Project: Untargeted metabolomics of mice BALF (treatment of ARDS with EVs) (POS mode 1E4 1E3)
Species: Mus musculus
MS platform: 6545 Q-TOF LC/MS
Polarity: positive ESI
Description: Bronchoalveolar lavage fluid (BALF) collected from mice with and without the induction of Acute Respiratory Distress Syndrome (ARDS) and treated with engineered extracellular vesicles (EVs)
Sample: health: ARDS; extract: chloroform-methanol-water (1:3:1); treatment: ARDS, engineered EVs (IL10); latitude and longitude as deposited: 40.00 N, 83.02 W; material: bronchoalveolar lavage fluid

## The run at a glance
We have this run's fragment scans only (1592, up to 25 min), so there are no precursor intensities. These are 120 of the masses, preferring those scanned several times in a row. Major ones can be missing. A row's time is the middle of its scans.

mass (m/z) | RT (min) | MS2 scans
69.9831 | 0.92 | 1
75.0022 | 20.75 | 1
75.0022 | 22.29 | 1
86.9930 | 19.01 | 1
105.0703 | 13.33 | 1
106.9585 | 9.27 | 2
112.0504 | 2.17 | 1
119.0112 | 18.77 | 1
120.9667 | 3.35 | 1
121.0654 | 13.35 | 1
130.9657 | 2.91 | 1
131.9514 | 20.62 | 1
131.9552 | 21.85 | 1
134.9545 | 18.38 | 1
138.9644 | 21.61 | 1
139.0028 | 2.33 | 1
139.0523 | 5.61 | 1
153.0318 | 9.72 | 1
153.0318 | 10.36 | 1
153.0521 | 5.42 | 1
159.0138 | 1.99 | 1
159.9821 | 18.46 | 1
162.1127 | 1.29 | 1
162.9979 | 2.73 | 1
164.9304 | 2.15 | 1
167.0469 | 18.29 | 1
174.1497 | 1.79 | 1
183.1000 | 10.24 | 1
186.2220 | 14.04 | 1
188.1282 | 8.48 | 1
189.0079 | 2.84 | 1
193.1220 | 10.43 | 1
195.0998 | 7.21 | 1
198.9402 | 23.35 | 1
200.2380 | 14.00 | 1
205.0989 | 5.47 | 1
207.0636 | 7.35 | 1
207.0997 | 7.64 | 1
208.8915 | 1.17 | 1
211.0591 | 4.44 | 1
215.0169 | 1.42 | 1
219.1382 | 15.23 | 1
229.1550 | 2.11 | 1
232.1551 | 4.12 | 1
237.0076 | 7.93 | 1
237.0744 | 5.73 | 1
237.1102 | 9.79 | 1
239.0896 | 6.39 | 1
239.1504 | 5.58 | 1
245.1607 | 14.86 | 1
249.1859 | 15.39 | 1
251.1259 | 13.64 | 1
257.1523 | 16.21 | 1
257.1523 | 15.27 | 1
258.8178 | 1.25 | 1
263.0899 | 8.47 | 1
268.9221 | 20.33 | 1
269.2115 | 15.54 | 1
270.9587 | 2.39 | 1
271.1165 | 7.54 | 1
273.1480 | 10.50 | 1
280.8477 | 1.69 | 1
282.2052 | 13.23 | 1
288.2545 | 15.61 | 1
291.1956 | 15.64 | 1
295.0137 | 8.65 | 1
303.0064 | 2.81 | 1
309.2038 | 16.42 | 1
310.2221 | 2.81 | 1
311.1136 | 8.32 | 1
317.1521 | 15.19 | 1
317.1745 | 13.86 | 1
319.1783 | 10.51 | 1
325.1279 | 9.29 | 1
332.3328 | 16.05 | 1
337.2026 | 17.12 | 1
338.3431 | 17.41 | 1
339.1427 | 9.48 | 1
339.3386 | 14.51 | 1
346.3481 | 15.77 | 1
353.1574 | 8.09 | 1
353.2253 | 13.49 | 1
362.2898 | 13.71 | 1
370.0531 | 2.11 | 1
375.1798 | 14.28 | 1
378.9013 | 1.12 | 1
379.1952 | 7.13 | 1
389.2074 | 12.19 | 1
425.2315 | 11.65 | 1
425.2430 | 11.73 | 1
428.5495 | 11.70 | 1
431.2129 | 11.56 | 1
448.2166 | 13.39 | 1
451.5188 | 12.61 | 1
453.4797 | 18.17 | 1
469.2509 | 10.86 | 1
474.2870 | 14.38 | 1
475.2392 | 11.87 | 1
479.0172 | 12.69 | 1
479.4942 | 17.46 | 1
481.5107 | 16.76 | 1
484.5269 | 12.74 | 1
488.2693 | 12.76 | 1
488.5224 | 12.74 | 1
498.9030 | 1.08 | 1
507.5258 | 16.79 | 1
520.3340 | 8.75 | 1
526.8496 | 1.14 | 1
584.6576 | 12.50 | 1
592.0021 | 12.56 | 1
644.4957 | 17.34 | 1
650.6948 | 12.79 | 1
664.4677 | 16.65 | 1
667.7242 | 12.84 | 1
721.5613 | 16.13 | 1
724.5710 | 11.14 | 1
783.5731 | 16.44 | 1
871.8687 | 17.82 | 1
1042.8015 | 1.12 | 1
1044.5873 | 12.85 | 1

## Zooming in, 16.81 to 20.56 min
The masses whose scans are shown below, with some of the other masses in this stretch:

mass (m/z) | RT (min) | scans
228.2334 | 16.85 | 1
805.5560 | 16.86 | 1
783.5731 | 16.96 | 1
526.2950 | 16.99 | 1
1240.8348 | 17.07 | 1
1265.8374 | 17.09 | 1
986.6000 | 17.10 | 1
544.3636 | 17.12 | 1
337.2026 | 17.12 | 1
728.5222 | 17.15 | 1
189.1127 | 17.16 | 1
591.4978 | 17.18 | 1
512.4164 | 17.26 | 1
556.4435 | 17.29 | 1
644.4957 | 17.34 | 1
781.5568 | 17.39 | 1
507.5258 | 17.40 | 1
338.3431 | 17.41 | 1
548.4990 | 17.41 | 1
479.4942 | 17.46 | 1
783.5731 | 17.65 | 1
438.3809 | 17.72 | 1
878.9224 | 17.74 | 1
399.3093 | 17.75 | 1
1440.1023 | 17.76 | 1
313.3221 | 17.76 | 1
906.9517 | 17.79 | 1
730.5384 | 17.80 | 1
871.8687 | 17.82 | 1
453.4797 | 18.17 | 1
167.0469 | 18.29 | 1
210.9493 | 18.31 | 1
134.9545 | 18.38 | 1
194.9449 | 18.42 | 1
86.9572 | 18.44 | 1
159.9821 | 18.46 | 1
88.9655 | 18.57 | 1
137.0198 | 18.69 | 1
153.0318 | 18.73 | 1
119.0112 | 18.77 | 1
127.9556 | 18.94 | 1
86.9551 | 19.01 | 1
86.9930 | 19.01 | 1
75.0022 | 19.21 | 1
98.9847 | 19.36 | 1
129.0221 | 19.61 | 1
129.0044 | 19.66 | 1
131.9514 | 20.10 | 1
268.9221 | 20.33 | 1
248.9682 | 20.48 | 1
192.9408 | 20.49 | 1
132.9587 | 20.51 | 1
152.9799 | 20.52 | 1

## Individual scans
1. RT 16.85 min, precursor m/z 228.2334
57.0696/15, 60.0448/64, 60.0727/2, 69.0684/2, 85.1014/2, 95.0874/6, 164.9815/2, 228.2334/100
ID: C14H30NO+; most likely C14H29NO as [M+H]+. No structure assigned.
Annotated peaks: 57.0696 C4H9+; 60.0448 C2H6NO+; 228.2334 C14H30NO+ precursor
Possible structures for C14H29NO [M+H]+ (probability): 0.48 N-dodecylacetamide, CCCCCCCCCCCCNC(C)=O; 0.52 not listed

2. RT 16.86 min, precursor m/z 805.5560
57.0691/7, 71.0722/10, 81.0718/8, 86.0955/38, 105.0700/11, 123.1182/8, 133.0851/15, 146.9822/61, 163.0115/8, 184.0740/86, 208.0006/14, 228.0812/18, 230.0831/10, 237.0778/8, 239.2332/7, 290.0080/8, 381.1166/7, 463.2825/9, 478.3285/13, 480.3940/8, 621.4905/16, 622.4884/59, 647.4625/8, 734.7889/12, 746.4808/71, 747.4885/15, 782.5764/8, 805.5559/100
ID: Tentative composition C44H80NNaO8P+. What was isolated is the M+1 isotope of that ion.

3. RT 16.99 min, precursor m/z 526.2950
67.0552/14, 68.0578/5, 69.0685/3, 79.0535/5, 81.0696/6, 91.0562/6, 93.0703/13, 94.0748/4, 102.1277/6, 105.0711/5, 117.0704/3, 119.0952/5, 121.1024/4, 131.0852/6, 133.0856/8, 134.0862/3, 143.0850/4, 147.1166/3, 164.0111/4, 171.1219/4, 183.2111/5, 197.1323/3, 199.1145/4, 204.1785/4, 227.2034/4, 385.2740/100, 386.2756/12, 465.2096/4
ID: Level 3: LPE 22:6 | C27H44NO7P | [M+H]+.
Annotated peaks: 67.0552 C5H7+; 79.0535 C6H7+; 81.0696 C6H9+; 93.0703 C7H9+; 102.1277 C6H16N+; 105.0711 C8H9+; 121.1024 C9H13+; 131.0852 C10H11+; 164.0111 C4H7NO4P+; 183.2111 C13H27+; 385.2740 C25H37O3+

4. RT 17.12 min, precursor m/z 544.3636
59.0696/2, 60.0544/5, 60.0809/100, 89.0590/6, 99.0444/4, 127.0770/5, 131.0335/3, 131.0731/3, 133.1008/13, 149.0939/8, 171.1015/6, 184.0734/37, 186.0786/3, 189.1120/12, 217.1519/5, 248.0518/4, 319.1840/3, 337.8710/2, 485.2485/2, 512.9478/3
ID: No annotation.

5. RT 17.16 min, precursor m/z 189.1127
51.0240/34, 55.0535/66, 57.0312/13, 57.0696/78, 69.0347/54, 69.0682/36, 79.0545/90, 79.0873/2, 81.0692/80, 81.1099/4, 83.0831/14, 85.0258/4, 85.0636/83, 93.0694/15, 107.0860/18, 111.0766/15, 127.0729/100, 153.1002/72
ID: Ion formula C9H17O4+; adduct and structure open. This ion alone may not settle the call.

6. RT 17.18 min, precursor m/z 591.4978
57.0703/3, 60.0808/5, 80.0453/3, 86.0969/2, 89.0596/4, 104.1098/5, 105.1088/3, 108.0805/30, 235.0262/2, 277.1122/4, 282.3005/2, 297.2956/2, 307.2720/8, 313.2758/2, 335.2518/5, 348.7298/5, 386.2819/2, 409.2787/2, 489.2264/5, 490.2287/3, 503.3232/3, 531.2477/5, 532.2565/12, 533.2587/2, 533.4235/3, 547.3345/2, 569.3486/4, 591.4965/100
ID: Unknown.

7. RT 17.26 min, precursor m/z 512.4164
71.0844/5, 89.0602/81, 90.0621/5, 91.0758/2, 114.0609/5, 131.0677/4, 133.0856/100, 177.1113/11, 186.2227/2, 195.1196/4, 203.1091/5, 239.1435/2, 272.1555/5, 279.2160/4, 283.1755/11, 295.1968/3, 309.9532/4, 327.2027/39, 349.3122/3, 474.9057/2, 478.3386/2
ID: C26H58NO8+; most likely C26H54O8 as [M+NH4]+. No structure assigned. Class: Organooxygen compounds.
Annotated peaks: 89.0602 C4H9O2+; 133.0856 C6H13O3+; 283.1755 C12H27O7+; 327.2027 C14H31O8+

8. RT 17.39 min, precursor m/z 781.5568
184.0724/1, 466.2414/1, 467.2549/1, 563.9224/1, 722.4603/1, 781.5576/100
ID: Tentative composition C42H80NNaO8P+. What was isolated is the M+1 isotope of that ion.

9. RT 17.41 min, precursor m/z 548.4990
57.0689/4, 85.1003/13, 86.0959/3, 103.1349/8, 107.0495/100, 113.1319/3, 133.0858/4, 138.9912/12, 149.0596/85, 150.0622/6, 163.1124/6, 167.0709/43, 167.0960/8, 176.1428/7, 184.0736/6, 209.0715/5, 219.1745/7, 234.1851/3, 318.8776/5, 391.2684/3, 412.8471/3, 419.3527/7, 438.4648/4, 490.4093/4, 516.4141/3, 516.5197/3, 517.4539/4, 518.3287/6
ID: Unknown.

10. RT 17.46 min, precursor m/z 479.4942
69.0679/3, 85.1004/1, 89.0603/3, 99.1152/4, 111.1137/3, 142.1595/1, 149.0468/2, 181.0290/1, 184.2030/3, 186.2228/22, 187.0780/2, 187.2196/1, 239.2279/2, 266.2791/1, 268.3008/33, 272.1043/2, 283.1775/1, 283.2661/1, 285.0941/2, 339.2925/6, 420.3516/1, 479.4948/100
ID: Tentative composition C31H63N2O+. This scan alone may not settle the call.
Annotated peaks: 85.1004 C6H13+; 186.2228 C12H28N+; 268.3008 C18H38N+; 479.4948 C31H63N2O+ precursor
Possible structures for C31H62N2O [M+H]+ (probability): 0.12 CCCCCCCCC=CCCCCCCCCNC(=O)NCCCCCCCCCCCC (in silico); 0.88 not listed

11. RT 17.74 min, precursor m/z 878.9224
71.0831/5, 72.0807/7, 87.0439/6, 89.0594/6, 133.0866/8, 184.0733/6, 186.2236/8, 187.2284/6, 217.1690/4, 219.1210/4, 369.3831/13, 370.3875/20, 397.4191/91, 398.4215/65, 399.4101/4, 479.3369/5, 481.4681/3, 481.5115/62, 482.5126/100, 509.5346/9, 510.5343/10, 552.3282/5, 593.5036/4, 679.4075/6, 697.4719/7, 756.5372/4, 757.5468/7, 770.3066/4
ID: No confident match or formula.

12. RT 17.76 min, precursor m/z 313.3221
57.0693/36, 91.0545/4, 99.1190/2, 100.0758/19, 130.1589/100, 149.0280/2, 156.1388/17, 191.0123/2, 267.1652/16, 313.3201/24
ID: C19H41N2O+; most likely C19H40N2O as [M+H]+. No structure assigned. Class: Organic carbonic acids and derivatives.
Annotated peaks: 57.0693 C4H9+; 100.0758 C5H10NO+; 130.1589 C8H20N+; 156.1388 C9H18NO+; 313.3201 C19H41N2O+ precursor
Possible structures for C19H40N2O [M+H]+ (probability): 0.28 1,1-dibutyl-3-decylurea, CCCCCCCCCCNC(=O)N(CCCC)CCCC; 0.72 not listed

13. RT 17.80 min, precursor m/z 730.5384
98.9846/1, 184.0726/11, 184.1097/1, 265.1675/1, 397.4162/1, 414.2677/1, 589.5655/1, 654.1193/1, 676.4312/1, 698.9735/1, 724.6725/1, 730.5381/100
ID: Lipid: PC 32:2 (C40H76NO8P, [M+H]+).
Annotated peaks: 98.9846 H4O4P+; 184.1097 C6H19NO3P+; 730.5381 C40H77NO8P+ precursor

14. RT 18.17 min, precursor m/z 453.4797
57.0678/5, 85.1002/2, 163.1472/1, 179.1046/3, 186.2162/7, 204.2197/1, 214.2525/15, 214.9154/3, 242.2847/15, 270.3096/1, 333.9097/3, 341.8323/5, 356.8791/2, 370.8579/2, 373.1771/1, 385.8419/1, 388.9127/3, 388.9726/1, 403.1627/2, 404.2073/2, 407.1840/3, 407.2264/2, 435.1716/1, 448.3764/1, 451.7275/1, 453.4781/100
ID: Tentative composition C29H61N2O+.

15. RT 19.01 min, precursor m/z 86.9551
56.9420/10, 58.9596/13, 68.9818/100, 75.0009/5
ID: Reads as inorganic or metal-containing ion.

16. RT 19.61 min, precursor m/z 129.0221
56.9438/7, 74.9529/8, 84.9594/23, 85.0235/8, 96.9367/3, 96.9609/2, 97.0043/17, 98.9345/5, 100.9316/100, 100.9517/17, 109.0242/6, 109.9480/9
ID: Reads as inorganic or metal-containing ion.

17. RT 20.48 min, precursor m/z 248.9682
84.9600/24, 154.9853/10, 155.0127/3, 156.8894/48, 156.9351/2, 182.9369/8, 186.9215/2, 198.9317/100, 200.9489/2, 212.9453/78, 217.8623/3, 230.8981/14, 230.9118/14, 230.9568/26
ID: Reads as inorganic or metal-containing ion.

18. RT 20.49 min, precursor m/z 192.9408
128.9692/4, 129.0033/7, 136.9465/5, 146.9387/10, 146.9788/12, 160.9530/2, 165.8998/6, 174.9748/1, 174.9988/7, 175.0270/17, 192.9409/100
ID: Reads as inorganic or metal-containing ion.

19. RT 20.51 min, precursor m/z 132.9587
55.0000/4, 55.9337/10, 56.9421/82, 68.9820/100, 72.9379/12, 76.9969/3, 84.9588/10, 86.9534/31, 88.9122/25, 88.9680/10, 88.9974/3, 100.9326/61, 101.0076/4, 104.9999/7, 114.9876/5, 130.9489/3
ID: Reads as inorganic or metal-containing ion.

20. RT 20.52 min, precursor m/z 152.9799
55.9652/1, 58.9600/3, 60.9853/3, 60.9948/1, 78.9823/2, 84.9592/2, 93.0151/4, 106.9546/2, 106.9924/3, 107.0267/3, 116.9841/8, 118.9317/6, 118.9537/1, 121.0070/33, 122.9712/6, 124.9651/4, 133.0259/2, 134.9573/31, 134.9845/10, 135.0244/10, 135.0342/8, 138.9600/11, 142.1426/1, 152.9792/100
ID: Reads as inorganic or metal-containing ion.

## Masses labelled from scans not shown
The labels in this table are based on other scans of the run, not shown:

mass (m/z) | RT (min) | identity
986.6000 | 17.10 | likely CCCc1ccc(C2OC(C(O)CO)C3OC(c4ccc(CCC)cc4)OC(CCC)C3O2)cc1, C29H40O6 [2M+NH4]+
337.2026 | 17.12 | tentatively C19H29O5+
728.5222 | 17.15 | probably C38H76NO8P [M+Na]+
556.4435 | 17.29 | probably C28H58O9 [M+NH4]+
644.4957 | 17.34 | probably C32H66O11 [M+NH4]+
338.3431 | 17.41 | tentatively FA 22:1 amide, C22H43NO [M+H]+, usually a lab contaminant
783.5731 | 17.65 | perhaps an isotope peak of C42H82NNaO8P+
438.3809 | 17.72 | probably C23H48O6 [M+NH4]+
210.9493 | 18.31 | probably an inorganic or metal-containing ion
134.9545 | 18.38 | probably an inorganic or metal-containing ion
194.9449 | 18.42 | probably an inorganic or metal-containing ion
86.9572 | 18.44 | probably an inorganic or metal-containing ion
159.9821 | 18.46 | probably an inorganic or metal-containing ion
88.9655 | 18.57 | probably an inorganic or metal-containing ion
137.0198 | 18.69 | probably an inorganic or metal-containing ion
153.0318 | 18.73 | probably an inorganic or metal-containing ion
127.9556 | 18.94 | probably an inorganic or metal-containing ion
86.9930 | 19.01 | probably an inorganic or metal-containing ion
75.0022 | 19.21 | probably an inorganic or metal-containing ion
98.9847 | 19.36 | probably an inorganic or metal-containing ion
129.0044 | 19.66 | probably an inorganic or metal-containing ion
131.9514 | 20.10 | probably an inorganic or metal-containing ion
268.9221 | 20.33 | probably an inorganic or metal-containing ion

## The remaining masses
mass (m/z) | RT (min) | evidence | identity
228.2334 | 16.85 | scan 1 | probably C14H29NO [M+H]+
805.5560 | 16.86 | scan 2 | perhaps an isotope peak of C44H80NNaO8P+
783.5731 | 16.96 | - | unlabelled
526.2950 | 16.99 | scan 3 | LPE 22:6, C27H44NO7P [M+H]+
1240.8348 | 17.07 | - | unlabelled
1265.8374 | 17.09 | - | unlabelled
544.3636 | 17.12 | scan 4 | unlabelled
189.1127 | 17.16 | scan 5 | probably C9H17O4+
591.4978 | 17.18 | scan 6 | unlabelled
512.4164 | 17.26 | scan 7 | probably C26H54O8 [M+NH4]+
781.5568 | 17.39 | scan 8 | perhaps an isotope peak of C42H80NNaO8P+
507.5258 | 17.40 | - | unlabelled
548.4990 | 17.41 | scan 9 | unlabelled
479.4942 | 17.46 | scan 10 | tentatively C31H63N2O+
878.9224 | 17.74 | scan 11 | unlabelled
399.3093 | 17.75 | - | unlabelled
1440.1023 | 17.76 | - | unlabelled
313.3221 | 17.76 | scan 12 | probably C19H40N2O [M+H]+
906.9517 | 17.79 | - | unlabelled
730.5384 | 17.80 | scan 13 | PC 32:2, C40H76NO8P [M+H]+
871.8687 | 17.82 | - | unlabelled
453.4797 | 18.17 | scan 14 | tentatively C29H61N2O+
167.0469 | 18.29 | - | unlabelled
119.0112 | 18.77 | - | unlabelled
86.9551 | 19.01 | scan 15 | probably an inorganic or metal-containing ion
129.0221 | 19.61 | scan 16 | probably an inorganic or metal-containing ion
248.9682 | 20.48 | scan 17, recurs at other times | probably an inorganic or metal-containing ion (perhaps background, or a peak's tail)
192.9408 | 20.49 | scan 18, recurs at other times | probably an inorganic or metal-containing ion (perhaps background, or a peak's tail)
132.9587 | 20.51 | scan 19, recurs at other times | probably an inorganic or metal-containing ion (perhaps background, or a peak's tail)
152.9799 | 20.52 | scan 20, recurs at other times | probably an inorganic or metal-containing ion (perhaps background, or a peak's tail)